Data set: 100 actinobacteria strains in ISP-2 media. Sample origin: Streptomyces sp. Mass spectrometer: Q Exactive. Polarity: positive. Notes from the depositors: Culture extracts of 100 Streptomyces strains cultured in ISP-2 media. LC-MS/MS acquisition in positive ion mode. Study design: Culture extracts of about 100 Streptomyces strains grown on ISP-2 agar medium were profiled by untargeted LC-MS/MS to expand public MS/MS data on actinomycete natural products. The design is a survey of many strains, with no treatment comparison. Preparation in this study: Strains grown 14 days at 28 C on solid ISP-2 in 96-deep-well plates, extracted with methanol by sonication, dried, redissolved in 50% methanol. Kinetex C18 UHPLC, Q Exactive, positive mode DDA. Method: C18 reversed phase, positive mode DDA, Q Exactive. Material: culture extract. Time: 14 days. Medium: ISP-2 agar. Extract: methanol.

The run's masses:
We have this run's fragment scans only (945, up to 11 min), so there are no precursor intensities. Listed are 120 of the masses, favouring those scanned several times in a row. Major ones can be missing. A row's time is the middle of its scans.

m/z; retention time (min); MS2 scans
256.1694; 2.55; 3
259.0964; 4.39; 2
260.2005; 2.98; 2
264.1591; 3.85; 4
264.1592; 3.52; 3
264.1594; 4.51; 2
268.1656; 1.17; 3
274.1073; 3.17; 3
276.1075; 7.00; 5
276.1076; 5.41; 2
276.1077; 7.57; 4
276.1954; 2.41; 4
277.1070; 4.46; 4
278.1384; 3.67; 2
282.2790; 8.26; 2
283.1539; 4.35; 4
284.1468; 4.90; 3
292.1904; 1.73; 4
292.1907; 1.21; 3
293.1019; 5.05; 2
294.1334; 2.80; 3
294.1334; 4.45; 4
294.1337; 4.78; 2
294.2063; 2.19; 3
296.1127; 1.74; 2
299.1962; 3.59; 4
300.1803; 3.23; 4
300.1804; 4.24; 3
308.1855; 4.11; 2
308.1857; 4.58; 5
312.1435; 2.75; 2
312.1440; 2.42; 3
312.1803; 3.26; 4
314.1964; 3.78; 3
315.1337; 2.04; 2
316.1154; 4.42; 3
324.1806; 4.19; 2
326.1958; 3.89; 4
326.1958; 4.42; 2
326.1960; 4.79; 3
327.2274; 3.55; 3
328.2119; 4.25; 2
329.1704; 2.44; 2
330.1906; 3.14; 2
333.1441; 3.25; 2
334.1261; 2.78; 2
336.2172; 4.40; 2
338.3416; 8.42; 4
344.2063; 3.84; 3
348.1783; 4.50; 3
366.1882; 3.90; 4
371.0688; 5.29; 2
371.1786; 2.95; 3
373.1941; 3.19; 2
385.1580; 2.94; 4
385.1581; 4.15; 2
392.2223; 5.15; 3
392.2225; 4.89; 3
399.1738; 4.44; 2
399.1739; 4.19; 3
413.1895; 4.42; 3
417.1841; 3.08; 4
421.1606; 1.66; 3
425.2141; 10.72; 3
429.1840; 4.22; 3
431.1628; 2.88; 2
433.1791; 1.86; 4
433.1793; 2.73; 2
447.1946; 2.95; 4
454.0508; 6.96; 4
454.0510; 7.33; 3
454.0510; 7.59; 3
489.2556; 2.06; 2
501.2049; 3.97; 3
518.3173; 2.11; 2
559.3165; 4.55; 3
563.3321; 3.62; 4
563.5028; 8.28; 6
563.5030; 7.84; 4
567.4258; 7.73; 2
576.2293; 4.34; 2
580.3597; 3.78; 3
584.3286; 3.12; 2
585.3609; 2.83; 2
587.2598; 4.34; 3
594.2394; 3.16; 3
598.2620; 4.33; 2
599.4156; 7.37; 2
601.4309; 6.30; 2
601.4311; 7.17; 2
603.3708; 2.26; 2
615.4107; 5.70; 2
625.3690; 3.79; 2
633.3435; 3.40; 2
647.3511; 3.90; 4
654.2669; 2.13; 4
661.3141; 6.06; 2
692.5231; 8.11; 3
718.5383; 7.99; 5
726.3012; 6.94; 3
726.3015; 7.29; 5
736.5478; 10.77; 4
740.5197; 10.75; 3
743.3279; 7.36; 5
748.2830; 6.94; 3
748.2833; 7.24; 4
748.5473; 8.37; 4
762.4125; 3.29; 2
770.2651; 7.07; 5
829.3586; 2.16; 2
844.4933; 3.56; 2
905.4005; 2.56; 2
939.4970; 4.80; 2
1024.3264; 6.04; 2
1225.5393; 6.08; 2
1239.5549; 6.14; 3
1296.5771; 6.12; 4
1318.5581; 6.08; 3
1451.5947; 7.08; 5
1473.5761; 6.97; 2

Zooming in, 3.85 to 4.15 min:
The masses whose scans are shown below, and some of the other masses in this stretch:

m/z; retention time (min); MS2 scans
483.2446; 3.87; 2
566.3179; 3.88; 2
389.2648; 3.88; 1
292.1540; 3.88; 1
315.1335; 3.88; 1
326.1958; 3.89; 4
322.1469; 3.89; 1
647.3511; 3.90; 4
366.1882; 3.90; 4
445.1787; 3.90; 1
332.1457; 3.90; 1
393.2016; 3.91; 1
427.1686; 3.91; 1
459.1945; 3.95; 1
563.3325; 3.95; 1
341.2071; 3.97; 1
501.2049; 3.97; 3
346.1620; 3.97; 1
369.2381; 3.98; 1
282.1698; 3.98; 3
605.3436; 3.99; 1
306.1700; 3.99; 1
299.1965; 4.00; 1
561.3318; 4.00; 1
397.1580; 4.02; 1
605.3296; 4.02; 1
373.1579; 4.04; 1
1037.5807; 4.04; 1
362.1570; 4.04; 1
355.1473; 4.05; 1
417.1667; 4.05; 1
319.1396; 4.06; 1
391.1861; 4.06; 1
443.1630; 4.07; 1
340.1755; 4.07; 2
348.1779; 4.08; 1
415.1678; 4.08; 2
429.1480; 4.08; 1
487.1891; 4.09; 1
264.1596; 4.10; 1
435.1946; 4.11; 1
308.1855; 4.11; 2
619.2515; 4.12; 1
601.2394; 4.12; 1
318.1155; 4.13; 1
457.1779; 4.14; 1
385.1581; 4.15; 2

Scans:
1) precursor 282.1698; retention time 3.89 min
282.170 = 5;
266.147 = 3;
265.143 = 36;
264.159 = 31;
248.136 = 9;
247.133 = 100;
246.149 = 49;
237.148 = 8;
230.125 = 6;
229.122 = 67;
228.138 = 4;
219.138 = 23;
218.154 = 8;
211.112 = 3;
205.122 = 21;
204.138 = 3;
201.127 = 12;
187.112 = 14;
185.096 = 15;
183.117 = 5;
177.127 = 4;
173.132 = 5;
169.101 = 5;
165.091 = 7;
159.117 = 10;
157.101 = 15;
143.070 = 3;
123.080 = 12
[M+H]+, C15H23NO4, CC1CC(C)C(=O)C(C(O)CC2CC(=O)NC(=O)C2)C1, Cycloheximide [level 2]. (Organoheterocyclic compounds / Piperidines).
Peaks:
  123.080 C8H11O+
  157.101 C12H13+
  159.117 C12H15+
  165.091 C10H13O2+
  169.101 C13H13+
  173.132 C13H17+
  177.127 C12H17O+
  183.117 C14H15+
  185.096 C13H13O+
  187.112 C13H15O+
  201.127 C14H17O+
  204.138 C13H18NO+
  205.122 C13H17O2+
  211.112 C15H15O+
  218.154 C14H20NO+
  219.138 C14H19O2+
  228.138 C15H18NO+
  229.122 C15H17O2+
  237.148 C14H21O3+
  246.149 C15H20NO2+
  247.133 C15H19O3+
  264.159 C15H22NO3+
  265.143 C15H21O4+
  282.170 C15H24NO4+ (precursor)

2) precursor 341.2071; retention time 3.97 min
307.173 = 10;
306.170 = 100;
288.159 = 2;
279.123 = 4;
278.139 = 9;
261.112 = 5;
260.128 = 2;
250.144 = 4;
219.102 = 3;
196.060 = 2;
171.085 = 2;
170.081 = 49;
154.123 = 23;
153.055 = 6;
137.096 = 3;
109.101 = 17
Ion formula probably C17H29N2O5+. Estimated probability 0.52.
Peaks:
  109.101 C8H13+
  153.055 C8H9O3+
  154.123 C9H16NO+
  170.081 C8H12NO3+
  250.144 C14H20NO3+
  278.139 C15H20NO4+
  306.170 C17H24NO4+

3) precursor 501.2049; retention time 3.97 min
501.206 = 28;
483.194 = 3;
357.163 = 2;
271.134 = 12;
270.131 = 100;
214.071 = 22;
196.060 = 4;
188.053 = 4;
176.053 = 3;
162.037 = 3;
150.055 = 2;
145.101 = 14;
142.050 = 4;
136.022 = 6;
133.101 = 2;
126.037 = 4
Fragments with one fitting formula: 145.101 C11H13+. Candidate ion formulas, none certain: C26H33N2O6S+ 0.38.

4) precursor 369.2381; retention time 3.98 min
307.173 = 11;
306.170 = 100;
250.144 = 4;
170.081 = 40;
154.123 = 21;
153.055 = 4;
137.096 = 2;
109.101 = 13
Ion formula probably C19H33N2O5+. Estimated probability 0.81.
Peaks:
  109.101 C8H13+
  153.055 C8H9O3+
  154.123 C9H16NO+
  170.081 C8H12NO3+
  306.170 C17H24NO4+

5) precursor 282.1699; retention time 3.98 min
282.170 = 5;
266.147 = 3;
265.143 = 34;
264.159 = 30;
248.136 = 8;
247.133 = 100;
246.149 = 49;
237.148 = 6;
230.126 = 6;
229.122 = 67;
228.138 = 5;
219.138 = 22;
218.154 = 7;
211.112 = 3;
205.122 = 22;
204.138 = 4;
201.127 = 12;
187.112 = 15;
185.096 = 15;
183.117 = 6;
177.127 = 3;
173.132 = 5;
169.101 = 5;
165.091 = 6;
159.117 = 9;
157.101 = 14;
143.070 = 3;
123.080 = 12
[M+H]+, C15H23NO4, CC1CC(C)C(=O)C(C(O)CC2CC(=O)NC(=O)C2)C1, Cycloheximide [level 2]. (Organoheterocyclic compounds > Piperidines).
Peaks:
  123.080 C8H11O+
  157.101 C12H13+
  159.117 C12H15+
  165.091 C10H13O2+
  169.101 C13H13+
  173.132 C13H17+
  177.127 C12H17O+
  183.117 C14H15+
  185.096 C13H13O+
  187.112 C13H15O+
  201.127 C14H17O+
  204.138 C13H18NO+
  205.122 C13H17O2+
  211.112 C15H15O+
  218.154 C14H20NO+
  219.138 C14H19O2+
  228.138 C15H18NO+
  229.122 C15H17O2+
  237.148 C14H21O3+
  246.149 C15H20NO2+
  247.133 C15H19O3+
  264.159 C15H22NO3+
  265.143 C15H21O4+
  282.170 C15H24NO4+ (precursor)

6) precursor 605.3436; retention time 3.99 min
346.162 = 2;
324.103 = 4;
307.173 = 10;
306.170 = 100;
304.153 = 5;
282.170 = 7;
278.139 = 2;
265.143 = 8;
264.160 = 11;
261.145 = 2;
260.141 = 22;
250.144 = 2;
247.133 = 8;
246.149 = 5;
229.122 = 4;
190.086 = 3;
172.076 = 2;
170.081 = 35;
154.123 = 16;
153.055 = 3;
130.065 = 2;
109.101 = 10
Fragments with one fitting formula: 154.123 C9H16NO+, 109.101 C8H13+. Candidate ion formulas, none certain: C32H49N2O9+ 0.16.

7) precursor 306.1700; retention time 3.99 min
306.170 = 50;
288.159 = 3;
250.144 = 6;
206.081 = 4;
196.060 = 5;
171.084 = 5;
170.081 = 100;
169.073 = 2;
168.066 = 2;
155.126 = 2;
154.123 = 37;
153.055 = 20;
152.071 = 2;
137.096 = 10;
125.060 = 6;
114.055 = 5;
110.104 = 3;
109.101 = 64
The ion is C17H24NO4+. Estimated probability 0.99.
Peaks:
  109.101 C8H13+
  114.055 C5H8NO2+
  125.060 C7H9O2+
  137.096 C9H13O+
  153.055 C8H9O3+
  154.123 C9H16NO+
  170.081 C8H12NO3+
  196.060 C9H10NO4+
  206.081 C11H12NO3+
  250.144 C14H20NO3+
  306.170 C17H24NO4+ (precursor)

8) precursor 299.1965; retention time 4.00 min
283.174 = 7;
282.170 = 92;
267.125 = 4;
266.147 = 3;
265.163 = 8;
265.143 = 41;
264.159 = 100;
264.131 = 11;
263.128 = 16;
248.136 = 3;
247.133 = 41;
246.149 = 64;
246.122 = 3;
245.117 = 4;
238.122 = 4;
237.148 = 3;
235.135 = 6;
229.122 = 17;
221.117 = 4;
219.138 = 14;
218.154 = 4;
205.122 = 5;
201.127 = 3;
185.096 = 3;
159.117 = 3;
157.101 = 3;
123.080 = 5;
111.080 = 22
Likely formula C15H23NO4 ([M+NH4]+, ion C15H27N2O4+). Estimated probability 0.98.
Peaks:
  111.080 C7H11O+
  123.080 C8H11O+
  205.122 C13H17O2+
  219.138 C14H19O2+
  246.149 C15H20NO2+
  264.159 C15H22NO3+
  282.170 C15H24NO4+
Possible structures for C15H23NO4 [M+NH4]+ (probability):
  9% Cycloheximide, CC1CC(C)C(=O)C(C(O)CC2CC(=O)NC(=O)C2)C1
  8% CC1CC(C)C(=O)C(C(O)CC2CCC(=O)NC2=O)C1
  83% none of these

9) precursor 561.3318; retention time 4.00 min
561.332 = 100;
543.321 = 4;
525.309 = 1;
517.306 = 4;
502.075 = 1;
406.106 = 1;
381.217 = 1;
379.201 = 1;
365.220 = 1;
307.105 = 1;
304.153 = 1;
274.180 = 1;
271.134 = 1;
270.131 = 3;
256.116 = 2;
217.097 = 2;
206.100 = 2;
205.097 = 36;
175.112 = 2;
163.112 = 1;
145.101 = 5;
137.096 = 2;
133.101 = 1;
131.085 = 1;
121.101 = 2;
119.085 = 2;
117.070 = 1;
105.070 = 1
Ion formula probably C34H45N2O5+. Estimated probability 0.84.
Peaks:
  119.085 C9H11+
  121.101 C9H13+
  137.096 C9H13O+
  145.101 C11H13+
  175.112 C12H15O+
  205.097 C11H13N2O2+
  217.097 C12H13N2O2+
  517.306 C32H41N2O4+
  543.321 C34H43N2O4+
  561.332 C34H45N2O5+ (precursor)

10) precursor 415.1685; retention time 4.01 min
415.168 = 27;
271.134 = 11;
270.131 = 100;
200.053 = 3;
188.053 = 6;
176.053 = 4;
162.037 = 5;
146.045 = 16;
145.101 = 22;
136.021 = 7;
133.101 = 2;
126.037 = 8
Likely formula C22H26N2O4S ([M+H]+, ion C22H27N2O4S+). Estimated probability 0.82.
Peaks:
  126.037 C6H8NS+
  136.021 C7H6NS+
  145.101 C11H13+
  146.045 C5H8NO4+
  162.037 C9H8NS+
  176.053 C10H10NS+
  188.053 C11H10NS+
  270.131 C17H20NS+
  415.168 C22H27N2O4S+ (precursor)

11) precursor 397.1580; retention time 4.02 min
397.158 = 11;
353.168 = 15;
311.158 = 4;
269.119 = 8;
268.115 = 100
Ion formula probably C22H25N2O3S+. This ion alone may not settle the call. Estimated probability 0.81.
Peaks:
  268.115 C17H18NS+
  353.168 C21H25N2OS+
  397.158 C22H25N2O3S+ (precursor)

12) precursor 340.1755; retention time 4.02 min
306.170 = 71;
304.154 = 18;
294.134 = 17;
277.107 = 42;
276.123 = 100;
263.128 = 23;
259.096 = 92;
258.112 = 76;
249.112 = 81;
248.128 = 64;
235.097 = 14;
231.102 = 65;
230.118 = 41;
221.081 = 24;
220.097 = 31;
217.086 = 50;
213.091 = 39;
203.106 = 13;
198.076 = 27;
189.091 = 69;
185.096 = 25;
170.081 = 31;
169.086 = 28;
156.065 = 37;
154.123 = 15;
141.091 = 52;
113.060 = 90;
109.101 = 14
The ion is C17H26NO6+. Estimated probability 0.98.
Peaks:
  109.101 C8H13+
  113.060 C6H9O2+
  141.091 C8H13O2+
  154.123 C9H16NO+
  156.065 C7H10NO3+
  169.086 C9H13O3+
  170.081 C8H12NO3+
  185.096 C13H13O+
  189.091 C12H13O2+
  198.076 C9H12NO4+
  203.106 C13H15O2+
  213.091 C14H13O2+
  220.097 C12H14NO3+
  221.081 C12H13O4+
  230.118 C14H16NO2+
  231.102 C14H15O3+
  235.097 C13H15O4+
  248.128 C14H18NO3+
  249.112 C14H17O4+
  258.112 C15H16NO3+
  259.096 C15H15O4+
  263.128 C15H19O4+
  276.123 C15H18NO4+
  277.107 C15H17O5+
  294.134 C15H20NO5+
  304.154 C17H22NO4+

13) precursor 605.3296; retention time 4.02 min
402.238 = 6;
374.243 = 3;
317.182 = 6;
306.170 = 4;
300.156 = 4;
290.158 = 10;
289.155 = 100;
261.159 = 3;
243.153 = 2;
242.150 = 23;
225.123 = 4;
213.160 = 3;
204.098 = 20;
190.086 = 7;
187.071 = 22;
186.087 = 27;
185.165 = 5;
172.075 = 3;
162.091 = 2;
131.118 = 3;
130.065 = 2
Ion formula probably C29H45N6O8+. Estimated probability 0.60.
Peaks:
  185.165 C10H21N2O+
  186.087 C7H12N3O3+
  187.071 C7H11N2O4+
  190.086 C11H12NO2+
  204.098 C7H14N3O4+
  242.150 C11H20N3O3+
  289.155 C16H21N2O3+
  317.182 C13H25N4O5+
  402.238 C22H32N3O4+

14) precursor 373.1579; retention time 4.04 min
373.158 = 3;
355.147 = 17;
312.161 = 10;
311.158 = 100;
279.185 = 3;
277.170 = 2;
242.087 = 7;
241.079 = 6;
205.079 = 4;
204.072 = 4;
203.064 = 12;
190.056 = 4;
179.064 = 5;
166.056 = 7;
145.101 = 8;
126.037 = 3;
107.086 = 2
Ion formula probably C20H25N2O3S+. Estimated probability 0.60.
Peaks:
  145.101 C11H13+
  179.064 C9H11N2S+
  203.064 C11H11N2S+
  205.079 C11H13N2S+
  241.079 C14H13N2S+
  311.158 C19H23N2S+
  355.147 C20H23N2O2S+
  373.158 C20H25N2O3S+ (precursor)

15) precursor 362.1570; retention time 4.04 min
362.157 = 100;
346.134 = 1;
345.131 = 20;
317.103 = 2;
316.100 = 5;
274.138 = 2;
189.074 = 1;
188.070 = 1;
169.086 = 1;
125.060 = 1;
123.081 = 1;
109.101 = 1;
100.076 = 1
Ion formula probably C17H25NNaO6+. This ion alone may not settle the call. Estimated probability 0.79.
Peaks:
  123.081 C8H11O+
  188.070 C11H10NO2+
  189.074 C6H14NaO5+
  345.131 C17H22NaO6+
  362.157 C17H25NNaO6+ (precursor)

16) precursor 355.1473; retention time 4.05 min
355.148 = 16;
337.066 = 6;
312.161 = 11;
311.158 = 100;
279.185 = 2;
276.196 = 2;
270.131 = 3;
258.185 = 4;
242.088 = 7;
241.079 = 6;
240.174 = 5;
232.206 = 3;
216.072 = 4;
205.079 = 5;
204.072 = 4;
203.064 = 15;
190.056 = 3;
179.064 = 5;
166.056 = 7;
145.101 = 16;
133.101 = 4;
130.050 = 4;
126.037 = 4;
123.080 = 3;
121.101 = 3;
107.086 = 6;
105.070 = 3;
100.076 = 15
Precursor loses CO2 to 311.158. Candidate ion formulas, none certain: C20H23N2O2S+ 0.56. The first would be C20H22N2O2S as [M+H]+. If C20H23N2O2S+: fragments: 311.158 C19H23N2S+, 241.079 C14H13N2S+, 240.174 C17H22N+, 205.079 C11H13N2S+, 203.064 C11H11N2S+, 179.064 C9H11N2S+, 145.101 C11H13+, 107.086 C8H11+, 100.076 C5H10NO+.

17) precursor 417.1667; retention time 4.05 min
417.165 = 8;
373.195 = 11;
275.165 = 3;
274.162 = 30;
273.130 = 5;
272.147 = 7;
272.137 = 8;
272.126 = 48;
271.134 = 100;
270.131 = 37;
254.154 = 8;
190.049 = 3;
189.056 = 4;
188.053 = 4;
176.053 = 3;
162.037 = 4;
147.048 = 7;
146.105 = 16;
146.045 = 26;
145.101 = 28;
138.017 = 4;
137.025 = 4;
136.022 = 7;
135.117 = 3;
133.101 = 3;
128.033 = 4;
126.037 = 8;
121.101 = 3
Fragments with one fitting formula: 145.101 C11H13+. Candidate ion formulas, none certain: C22H29N2O2S2+ 0.35.

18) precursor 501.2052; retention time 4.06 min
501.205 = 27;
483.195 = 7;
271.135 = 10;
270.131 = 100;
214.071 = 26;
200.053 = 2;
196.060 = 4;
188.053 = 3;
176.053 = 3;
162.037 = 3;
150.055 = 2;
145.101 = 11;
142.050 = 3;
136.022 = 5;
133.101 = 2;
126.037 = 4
Fragments with one fitting formula: 145.101 C11H13+. Candidate ion formulas, none certain: C26H33N2O6S+ 0.42.

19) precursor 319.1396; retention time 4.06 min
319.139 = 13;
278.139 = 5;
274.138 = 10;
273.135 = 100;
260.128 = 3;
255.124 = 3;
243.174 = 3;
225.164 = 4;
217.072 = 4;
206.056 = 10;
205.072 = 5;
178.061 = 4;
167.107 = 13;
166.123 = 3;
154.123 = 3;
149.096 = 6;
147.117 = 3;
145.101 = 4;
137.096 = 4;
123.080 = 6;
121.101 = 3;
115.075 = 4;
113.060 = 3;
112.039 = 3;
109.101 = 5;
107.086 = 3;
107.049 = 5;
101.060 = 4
Likely formula C15H18N4O4 ([M+H]+, ion C15H19N4O4+). Estimated probability 0.84. Likely class: Carboxylic acids and derivatives.
Peaks:
  101.060 C5H9O2+
  107.049 C7H7O+
  109.101 C8H13+
  123.080 C8H11O+
  149.096 C10H13O+
  167.107 C10H15O2+
  178.061 C8H8N3O2+
  205.072 C9H9N4O2+
  206.056 C9H8N3O3+
  273.135 C14H17N4O2+
  319.139 C15H19N4O4+ (precursor)

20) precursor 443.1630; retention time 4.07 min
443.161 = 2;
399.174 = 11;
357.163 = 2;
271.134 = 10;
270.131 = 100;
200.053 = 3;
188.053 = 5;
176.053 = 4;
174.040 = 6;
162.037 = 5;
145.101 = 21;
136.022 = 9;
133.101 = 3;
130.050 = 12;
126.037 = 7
Ion formula probably C23H27N2O5S+. Estimated probability 0.84.
Peaks:
  126.037 C6H8NS+
  130.050 C5H8NO3+
  136.022 C7H6NS+
  145.101 C11H13+
  162.037 C9H8NS+
  174.040 C6H8NO5+
  176.053 C10H10NS+
  188.053 C11H10NS+
  270.131 C17H20NS+
  399.174 C22H27N2O3S+
  443.161 C23H27N2O5S+ (precursor)

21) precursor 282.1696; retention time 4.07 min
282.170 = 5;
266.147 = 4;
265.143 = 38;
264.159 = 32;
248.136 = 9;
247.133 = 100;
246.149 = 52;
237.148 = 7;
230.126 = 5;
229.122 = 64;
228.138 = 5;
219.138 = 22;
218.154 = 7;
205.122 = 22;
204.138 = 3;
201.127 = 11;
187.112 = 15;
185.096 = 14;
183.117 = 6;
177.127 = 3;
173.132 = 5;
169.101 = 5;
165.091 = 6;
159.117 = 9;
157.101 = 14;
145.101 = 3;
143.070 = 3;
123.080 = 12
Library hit: Cycloheximide; C15H23NO4; [M+H]+; CC1CC(C)C(=O)C(C(O)CC2CC(=O)NC(=O)C2)C1. Belongs to Organoheterocyclic compounds / Piperidines.
Peaks:
  123.080 C8H11O+
  145.101 C11H13+
  157.101 C12H13+
  159.117 C12H15+
  165.091 C10H13O2+
  169.101 C13H13+
  173.132 C13H17+
  177.127 C12H17O+
  183.117 C14H15+
  185.096 C13H13O+
  187.112 C13H15O+
  201.127 C14H17O+
  204.138 C13H18NO+
  205.122 C13H17O2+
  218.154 C14H20NO+
  219.138 C14H19O2+
  228.138 C15H18NO+
  229.122 C15H17O2+
  237.148 C14H21O3+
  246.149 C15H20NO2+
  247.133 C15H19O3+
  264.159 C15H22NO3+
  265.143 C15H21O4+
  282.170 C15H24NO4+ (precursor)

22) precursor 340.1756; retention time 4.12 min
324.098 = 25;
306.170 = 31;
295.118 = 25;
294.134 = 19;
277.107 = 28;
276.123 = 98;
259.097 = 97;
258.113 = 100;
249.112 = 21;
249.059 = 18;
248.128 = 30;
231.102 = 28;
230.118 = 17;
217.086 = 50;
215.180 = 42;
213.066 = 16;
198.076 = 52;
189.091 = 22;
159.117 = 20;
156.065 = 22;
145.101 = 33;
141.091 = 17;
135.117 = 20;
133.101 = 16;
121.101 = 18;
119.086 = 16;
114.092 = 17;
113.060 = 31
Ion formula probably C17H26NO6+. Estimated probability 0.84.
Peaks:
  113.060 C6H9O2+
  119.086 C9H11+
  121.101 C9H13+
  133.101 C10H13+
  135.117 C10H15+
  141.091 C8H13O2+
  145.101 C11H13+
  156.065 C7H10NO3+
  159.117 C12H15+
  189.091 C12H13O2+
  198.076 C9H12NO4+
  215.180 C16H23+
  230.118 C14H16NO2+
  231.102 C14H15O3+
  248.128 C14H18NO3+
  249.112 C14H17O4+
  258.113 C15H16NO3+
  259.097 C15H15O4+
  276.123 C15H18NO4+
  277.107 C15H17O5+
  294.134 C15H20NO5+
  295.118 C15H19O6+

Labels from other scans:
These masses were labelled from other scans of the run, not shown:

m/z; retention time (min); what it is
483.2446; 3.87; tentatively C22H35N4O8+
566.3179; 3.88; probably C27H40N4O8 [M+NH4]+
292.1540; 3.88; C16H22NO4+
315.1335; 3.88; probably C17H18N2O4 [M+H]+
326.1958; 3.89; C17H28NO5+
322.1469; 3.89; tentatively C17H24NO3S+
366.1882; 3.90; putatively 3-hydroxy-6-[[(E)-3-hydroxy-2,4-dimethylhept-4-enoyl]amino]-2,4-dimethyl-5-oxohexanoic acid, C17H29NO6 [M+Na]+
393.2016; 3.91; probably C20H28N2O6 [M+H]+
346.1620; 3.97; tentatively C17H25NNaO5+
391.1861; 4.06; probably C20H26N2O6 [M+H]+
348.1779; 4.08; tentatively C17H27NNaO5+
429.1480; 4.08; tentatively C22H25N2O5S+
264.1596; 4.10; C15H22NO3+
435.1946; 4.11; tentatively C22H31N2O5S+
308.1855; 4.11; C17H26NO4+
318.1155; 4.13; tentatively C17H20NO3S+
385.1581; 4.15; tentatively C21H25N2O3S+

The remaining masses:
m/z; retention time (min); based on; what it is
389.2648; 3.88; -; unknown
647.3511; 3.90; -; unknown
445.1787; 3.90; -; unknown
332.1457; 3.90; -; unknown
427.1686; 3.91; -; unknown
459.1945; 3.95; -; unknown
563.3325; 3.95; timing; probably [2M+H]+ of the molecule that gives 299.1965 (C15H23NO4)
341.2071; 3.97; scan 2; tentatively C17H29N2O5+
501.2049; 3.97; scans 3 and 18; unknown
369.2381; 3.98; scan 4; tentatively C19H33N2O5+
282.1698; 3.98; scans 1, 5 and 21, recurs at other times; putatively Cycloheximide, C15H23NO4 [M+H]+ (perhaps background, or a peak's tail)
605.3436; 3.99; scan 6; unknown
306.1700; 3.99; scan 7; C17H24NO4+
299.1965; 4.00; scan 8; probably C15H23NO4 [M+NH4]+
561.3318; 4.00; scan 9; tentatively C34H45N2O5+
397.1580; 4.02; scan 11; tentatively C22H25N2O3S+
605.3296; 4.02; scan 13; tentatively C29H45N6O8+
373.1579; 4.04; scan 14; tentatively C20H25N2O3S+
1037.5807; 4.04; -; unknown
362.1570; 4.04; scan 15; tentatively C17H25NNaO6+
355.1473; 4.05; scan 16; unknown
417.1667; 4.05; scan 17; unknown
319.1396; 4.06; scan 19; probably C15H18N4O4 [M+H]+
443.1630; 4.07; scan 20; tentatively C23H27N2O5S+
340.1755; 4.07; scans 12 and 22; C17H26NO6+
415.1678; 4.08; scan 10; probably C22H26N2O4S [M+H]+
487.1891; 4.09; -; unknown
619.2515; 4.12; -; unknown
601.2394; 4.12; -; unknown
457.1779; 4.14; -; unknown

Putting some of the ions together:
- At 4.00 min, 2 masses probably come from one molecule, C15H23NO4: 299.1965 [M+NH4]+ and 563.3325 [2M+H]+.